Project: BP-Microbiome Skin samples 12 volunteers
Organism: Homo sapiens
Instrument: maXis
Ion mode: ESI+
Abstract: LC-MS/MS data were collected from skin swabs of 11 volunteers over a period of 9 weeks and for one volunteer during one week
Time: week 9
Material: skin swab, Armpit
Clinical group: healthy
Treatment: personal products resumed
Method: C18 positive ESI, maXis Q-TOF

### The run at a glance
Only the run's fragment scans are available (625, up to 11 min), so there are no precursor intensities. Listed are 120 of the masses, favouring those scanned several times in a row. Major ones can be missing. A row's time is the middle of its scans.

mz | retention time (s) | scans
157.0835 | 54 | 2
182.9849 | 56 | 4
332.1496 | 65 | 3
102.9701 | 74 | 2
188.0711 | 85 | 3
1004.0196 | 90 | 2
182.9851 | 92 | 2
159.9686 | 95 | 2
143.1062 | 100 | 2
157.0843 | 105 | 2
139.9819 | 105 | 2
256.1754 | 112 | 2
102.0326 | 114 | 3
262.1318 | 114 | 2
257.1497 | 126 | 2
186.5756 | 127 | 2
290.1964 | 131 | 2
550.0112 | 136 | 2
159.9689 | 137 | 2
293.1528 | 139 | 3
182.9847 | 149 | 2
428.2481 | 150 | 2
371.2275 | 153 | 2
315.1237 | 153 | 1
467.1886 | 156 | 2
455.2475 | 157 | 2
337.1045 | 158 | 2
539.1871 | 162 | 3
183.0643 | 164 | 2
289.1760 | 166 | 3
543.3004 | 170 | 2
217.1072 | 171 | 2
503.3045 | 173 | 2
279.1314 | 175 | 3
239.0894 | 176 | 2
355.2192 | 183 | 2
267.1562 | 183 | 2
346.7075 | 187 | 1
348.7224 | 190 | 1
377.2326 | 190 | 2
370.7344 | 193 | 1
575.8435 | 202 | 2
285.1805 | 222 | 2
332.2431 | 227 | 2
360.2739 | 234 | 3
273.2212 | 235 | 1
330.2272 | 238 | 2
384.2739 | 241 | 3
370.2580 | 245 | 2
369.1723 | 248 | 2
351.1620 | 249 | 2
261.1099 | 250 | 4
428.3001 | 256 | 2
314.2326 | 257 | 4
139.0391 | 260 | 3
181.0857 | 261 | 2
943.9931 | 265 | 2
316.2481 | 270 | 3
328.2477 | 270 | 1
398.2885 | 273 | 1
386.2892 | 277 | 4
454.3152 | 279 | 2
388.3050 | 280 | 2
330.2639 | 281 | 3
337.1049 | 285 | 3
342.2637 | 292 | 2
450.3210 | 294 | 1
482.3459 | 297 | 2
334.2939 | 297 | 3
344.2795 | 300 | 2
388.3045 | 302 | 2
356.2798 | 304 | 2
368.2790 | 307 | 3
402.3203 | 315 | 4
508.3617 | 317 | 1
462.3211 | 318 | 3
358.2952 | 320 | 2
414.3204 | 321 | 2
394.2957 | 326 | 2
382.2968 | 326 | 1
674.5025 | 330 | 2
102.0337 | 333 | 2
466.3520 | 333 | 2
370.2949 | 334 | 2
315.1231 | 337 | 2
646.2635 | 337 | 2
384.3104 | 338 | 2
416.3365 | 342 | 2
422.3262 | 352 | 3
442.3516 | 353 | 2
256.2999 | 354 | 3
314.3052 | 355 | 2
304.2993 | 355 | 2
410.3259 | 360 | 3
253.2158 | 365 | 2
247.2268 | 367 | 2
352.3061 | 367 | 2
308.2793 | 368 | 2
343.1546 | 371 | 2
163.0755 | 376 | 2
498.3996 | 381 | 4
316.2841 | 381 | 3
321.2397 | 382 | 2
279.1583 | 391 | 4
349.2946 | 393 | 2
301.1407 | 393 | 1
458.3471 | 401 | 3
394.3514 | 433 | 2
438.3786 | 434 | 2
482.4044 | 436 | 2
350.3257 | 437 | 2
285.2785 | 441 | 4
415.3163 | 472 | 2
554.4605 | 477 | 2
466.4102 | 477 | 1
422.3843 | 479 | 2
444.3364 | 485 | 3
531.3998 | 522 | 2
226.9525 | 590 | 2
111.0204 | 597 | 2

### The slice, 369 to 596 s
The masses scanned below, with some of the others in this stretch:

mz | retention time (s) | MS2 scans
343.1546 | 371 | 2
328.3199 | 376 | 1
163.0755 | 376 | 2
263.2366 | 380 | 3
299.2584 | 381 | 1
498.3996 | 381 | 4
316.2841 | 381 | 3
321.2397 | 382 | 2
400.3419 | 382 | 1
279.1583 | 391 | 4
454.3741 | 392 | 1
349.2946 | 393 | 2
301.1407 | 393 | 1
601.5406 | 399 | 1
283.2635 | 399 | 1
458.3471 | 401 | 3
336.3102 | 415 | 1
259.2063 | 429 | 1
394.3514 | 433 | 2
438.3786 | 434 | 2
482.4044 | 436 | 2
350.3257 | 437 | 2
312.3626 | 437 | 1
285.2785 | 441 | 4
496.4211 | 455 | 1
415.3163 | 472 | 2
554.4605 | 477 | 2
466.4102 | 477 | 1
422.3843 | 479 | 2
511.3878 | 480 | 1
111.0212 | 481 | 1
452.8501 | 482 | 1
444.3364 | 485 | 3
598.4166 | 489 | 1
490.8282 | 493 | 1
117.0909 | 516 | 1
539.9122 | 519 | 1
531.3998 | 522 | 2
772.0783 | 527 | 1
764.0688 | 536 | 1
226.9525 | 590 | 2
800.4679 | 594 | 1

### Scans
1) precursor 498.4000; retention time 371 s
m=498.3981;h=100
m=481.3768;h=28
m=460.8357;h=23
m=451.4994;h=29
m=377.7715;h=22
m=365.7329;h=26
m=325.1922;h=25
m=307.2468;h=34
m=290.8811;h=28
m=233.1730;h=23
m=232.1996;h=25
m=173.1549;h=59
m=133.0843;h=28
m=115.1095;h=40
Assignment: Composition C25H56NO8+; not identified further. A better scan would help confirm this. Some main peaks are unassigned, so the spectrum may be mixed.

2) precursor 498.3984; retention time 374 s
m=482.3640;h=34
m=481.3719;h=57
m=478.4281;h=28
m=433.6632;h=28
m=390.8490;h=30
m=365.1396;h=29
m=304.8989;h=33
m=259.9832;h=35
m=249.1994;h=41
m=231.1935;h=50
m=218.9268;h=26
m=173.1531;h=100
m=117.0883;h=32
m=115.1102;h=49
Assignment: Composition C25H56NO8+; not identified further. A better scan would help confirm this.

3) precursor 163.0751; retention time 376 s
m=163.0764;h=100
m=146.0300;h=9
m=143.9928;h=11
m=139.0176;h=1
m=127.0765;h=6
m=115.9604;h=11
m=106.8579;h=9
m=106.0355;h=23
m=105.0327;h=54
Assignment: Likely formula C10H10O2 ([M+H]+, ion C10H11O2+).

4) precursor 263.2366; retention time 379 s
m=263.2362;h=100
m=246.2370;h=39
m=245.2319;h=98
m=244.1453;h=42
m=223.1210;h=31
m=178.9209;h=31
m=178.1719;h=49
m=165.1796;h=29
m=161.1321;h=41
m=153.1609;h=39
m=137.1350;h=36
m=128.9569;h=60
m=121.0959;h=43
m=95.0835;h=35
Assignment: Composition C18H31O+; not identified further. A better scan would help confirm this. Some main peaks are unassigned, so the spectrum may be mixed.

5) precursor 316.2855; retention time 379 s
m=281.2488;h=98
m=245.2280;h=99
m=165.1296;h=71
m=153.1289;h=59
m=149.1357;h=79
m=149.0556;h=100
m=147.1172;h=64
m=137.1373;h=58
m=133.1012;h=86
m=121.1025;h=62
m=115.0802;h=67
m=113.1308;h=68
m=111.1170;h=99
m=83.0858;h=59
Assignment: Best ion formula, uncertain: C18H38NO3+. Some main peaks are unassigned, so the spectrum may be mixed.

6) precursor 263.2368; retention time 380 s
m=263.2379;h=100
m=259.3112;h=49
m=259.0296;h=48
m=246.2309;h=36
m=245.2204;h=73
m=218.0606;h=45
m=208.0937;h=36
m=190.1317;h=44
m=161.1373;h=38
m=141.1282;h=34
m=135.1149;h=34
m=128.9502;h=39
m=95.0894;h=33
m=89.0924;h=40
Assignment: Composition C18H31O+; not identified further. A better scan would help confirm this. Some main peaks are unassigned, so the spectrum may be mixed.

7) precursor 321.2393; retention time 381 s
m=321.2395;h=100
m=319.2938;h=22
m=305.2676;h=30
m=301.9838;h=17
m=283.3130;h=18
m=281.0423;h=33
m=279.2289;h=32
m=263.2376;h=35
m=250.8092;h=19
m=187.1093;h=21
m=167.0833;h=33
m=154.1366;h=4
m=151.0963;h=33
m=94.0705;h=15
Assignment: Composition C18H34NaO3+; not identified further. This ion alone may not settle the call.

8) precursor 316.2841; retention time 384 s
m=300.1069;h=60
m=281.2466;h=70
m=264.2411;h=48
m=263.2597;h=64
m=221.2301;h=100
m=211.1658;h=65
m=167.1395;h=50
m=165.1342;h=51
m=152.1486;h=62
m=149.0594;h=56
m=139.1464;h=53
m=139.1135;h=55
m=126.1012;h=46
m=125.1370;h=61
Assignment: Best ion formula, uncertain: C18H38NO3+. Some main peaks are unassigned, so the spectrum may be mixed.

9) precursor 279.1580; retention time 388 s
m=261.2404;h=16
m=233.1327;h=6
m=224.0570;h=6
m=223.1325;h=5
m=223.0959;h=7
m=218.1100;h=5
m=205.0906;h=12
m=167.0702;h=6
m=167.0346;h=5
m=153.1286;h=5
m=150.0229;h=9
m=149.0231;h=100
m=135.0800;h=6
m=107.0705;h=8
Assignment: Tentatively Dibutyl phthalate, CCCCOC(=O)c1ccccc1C(=O)OCCCC or a related isomer (C16H22O4, [M+H]+). Class: Benzene and substituted derivatives.
Ranked candidates for C16H22O4 [M+H]+:
Dibutyl phthalate, CCCCOC(=O)c1ccccc1C(=O)OCCCC: 0.24
Octyl hydrogen phthalate, CCCCCCCCOC(=O)c1ccccc1C(=O)O: 0.03
none of these: 0.73
Fragment ions:
107.0705: C4H11O3+ loss of C12H12O
135.0800: C9H11O+ loss of C7H12O3
149.0231: C8H5O3+ loss of C8H18O
153.1286: C10H17O+ loss of C6H6O3
167.0346: C8H7O4+ loss of C8H16
167.0702: C9H11O3+ loss of C7H12O
223.0959: C12H15O4+ loss of C4H8
223.1325: C13H19O3+ loss of C3H4O

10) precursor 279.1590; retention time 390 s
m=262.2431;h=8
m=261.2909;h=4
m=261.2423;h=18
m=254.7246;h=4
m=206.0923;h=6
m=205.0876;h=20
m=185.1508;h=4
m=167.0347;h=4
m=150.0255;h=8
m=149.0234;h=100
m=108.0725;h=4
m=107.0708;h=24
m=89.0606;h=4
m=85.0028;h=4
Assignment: Tentatively Dibutyl phthalate, CCCCOC(=O)c1ccccc1C(=O)OCCCC or a related isomer (C16H22O4, [M+H]+). Class: Benzene and substituted derivatives.
Ranked candidates for C16H22O4 [M+H]+:
Dibutyl phthalate, CCCCOC(=O)c1ccccc1C(=O)OCCCC: 0.25
Diisobutyl phthalate, CC(C)COC(=O)c1ccccc1C(=O)OCC(C)C: 0.03
Octyl hydrogen phthalate, CCCCCCCCOC(=O)c1ccccc1C(=O)O: 0.03
none of these: 0.69
Fragment ions:
107.0708: C4H11O3+ loss of C12H12O
149.0234: C8H5O3+ loss of C8H18O

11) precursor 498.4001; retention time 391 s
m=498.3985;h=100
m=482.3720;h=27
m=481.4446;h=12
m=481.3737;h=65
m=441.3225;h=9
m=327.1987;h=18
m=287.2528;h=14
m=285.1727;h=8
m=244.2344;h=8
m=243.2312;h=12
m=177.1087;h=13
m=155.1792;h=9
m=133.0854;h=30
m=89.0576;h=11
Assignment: Best ion formula, uncertain: C25H56NO8+.
Fragment ions:
133.0854: C6H13O3+
155.1792: C11H23+
243.2312: C15H31O2+
327.1987: C14H31O8+ loss of C11H25N
481.3737: C25H53O8+ loss of NH3
482.3720: C24H52NO8+ loss of CH4
498.3985: C25H56NO8+ (precursor)

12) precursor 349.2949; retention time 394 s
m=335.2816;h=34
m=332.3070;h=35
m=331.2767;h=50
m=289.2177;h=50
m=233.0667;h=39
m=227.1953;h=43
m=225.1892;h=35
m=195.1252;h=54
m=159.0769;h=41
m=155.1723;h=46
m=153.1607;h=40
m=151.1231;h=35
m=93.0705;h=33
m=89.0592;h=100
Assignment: Best ion formula, uncertain: C19H41O5+. A better scan would help confirm this. Some main peaks are unassigned, so the spectrum may be mixed.

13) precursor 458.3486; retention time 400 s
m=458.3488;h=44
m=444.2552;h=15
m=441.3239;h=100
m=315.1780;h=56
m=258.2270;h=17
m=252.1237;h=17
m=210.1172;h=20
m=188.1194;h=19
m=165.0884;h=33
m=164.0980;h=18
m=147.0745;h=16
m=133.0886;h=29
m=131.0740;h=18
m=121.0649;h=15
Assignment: Best ion formula, uncertain: C25H48NO6+. A better scan would help confirm this.

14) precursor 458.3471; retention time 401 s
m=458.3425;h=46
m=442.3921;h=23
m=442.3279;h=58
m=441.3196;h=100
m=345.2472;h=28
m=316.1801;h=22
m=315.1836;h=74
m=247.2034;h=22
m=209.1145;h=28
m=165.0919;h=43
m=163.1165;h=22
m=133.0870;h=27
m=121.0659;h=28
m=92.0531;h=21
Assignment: Best ion formula, uncertain: C25H48NO6+. A better scan would help confirm this. Some main peaks are unassigned, so the spectrum may be mixed.

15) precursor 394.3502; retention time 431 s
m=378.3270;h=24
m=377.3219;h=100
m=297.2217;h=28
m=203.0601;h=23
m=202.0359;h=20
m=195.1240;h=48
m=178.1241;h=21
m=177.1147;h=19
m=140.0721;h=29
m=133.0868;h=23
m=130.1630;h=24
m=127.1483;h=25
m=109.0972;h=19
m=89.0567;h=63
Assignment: Composition C21H48NO5+; not identified further. A better scan would help confirm this.

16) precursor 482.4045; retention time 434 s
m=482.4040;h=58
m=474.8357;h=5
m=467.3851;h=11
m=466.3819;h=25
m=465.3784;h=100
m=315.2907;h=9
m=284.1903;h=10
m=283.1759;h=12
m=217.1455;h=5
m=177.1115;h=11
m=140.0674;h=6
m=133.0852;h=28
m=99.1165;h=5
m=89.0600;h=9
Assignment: Likely formula C25H52O7 ([M+NH4]+, ion C25H56NO7+). Class: Organooxygen compounds.
Ranked candidates for C25H52O7 [M+NH4]+:
CCCCCCCCCCCCCOCCOCCOCCOCCOCCOCCO: 0.33
CC(C)CCCCCCCCCCOCCOCCOCCOCCOCCOCCO: 0.15
none of these: 0.52
Fragment ions:
99.1165: C7H15+
283.1759: C12H27O7+ loss of C13H29N
465.3784: C25H53O7+ loss of NH3
482.4040: C25H56NO7+ (precursor)

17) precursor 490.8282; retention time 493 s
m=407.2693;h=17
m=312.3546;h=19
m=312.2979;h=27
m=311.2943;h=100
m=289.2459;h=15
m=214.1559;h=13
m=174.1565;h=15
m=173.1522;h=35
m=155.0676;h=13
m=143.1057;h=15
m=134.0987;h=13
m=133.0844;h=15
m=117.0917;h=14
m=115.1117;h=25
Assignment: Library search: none. No formula scored well.

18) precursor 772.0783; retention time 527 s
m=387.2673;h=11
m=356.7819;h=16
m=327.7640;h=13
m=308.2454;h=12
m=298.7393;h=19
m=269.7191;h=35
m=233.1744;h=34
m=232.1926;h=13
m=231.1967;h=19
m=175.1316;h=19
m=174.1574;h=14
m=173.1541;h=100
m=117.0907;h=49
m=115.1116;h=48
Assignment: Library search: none. No formula scored well.

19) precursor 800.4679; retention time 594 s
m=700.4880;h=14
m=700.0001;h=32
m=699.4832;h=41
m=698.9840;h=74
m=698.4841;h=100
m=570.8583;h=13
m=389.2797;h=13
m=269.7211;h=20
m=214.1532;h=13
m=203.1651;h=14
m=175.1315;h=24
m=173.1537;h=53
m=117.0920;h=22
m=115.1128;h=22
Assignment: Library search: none. No formula scored well. Fragments with one fitting formula: 117.0920 C6H13O2+, 115.1128 C7H15O+.

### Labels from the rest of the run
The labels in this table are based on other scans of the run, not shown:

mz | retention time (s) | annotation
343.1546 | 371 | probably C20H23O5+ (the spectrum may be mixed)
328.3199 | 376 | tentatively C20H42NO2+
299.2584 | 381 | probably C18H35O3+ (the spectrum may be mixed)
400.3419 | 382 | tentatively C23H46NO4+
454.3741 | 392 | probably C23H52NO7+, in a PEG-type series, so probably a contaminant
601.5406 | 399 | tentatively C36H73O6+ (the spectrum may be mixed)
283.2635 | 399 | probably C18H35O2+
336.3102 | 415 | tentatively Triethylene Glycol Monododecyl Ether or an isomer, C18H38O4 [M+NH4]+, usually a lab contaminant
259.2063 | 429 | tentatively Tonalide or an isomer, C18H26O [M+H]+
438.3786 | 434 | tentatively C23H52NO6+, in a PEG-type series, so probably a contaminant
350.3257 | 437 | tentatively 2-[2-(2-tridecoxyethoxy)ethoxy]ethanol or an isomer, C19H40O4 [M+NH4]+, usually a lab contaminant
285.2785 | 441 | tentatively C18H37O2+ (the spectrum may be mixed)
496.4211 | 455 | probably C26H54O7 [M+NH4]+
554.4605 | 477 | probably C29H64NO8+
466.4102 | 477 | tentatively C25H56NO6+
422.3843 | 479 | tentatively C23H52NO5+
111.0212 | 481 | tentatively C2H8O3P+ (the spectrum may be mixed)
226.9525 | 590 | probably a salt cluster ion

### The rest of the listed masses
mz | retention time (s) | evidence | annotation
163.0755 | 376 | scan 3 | probably C10H10O2 [M+H]+
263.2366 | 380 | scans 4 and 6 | probably C18H31O+ (the spectrum may be mixed)
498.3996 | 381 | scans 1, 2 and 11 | probably C25H56NO8+ (the spectrum may be mixed), in a PEG-type series, so probably a contaminant
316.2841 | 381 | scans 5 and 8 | tentatively C18H38NO3+ (the spectrum may be mixed)
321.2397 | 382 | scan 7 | probably C18H34NaO3+
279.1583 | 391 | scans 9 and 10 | tentatively Dibutyl phthalate or an isomer, C16H22O4 [M+H]+, usually a lab contaminant
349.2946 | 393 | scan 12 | tentatively C19H41O5+ (the spectrum may be mixed)
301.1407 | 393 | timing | probably [M+Na]+ of the molecule that gives 279.1583 (tentatively Dibutyl phthalate or an isomer), usually a lab contaminant
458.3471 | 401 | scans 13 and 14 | tentatively C25H48NO6+
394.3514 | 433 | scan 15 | probably C21H48NO5+, in a PEG-type series, so probably a contaminant
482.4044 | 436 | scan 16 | probably C25H52O7 [M+NH4]+, in a PEG-type series, so probably a contaminant
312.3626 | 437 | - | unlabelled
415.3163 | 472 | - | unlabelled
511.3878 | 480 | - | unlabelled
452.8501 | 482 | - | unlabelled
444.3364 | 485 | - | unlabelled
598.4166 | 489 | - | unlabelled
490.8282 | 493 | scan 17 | unlabelled
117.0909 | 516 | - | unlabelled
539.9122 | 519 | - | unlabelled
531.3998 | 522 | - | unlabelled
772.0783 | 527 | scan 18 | unlabelled
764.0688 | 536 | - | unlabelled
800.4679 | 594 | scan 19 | unlabelled

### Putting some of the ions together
- At 391 s, 2 masses probably come from one molecule, tentatively Dibutyl phthalate or an isomer (C16H22O4), usually a lab contaminant: 279.1583 [M+H]+ and 301.1407 [M+Na]+.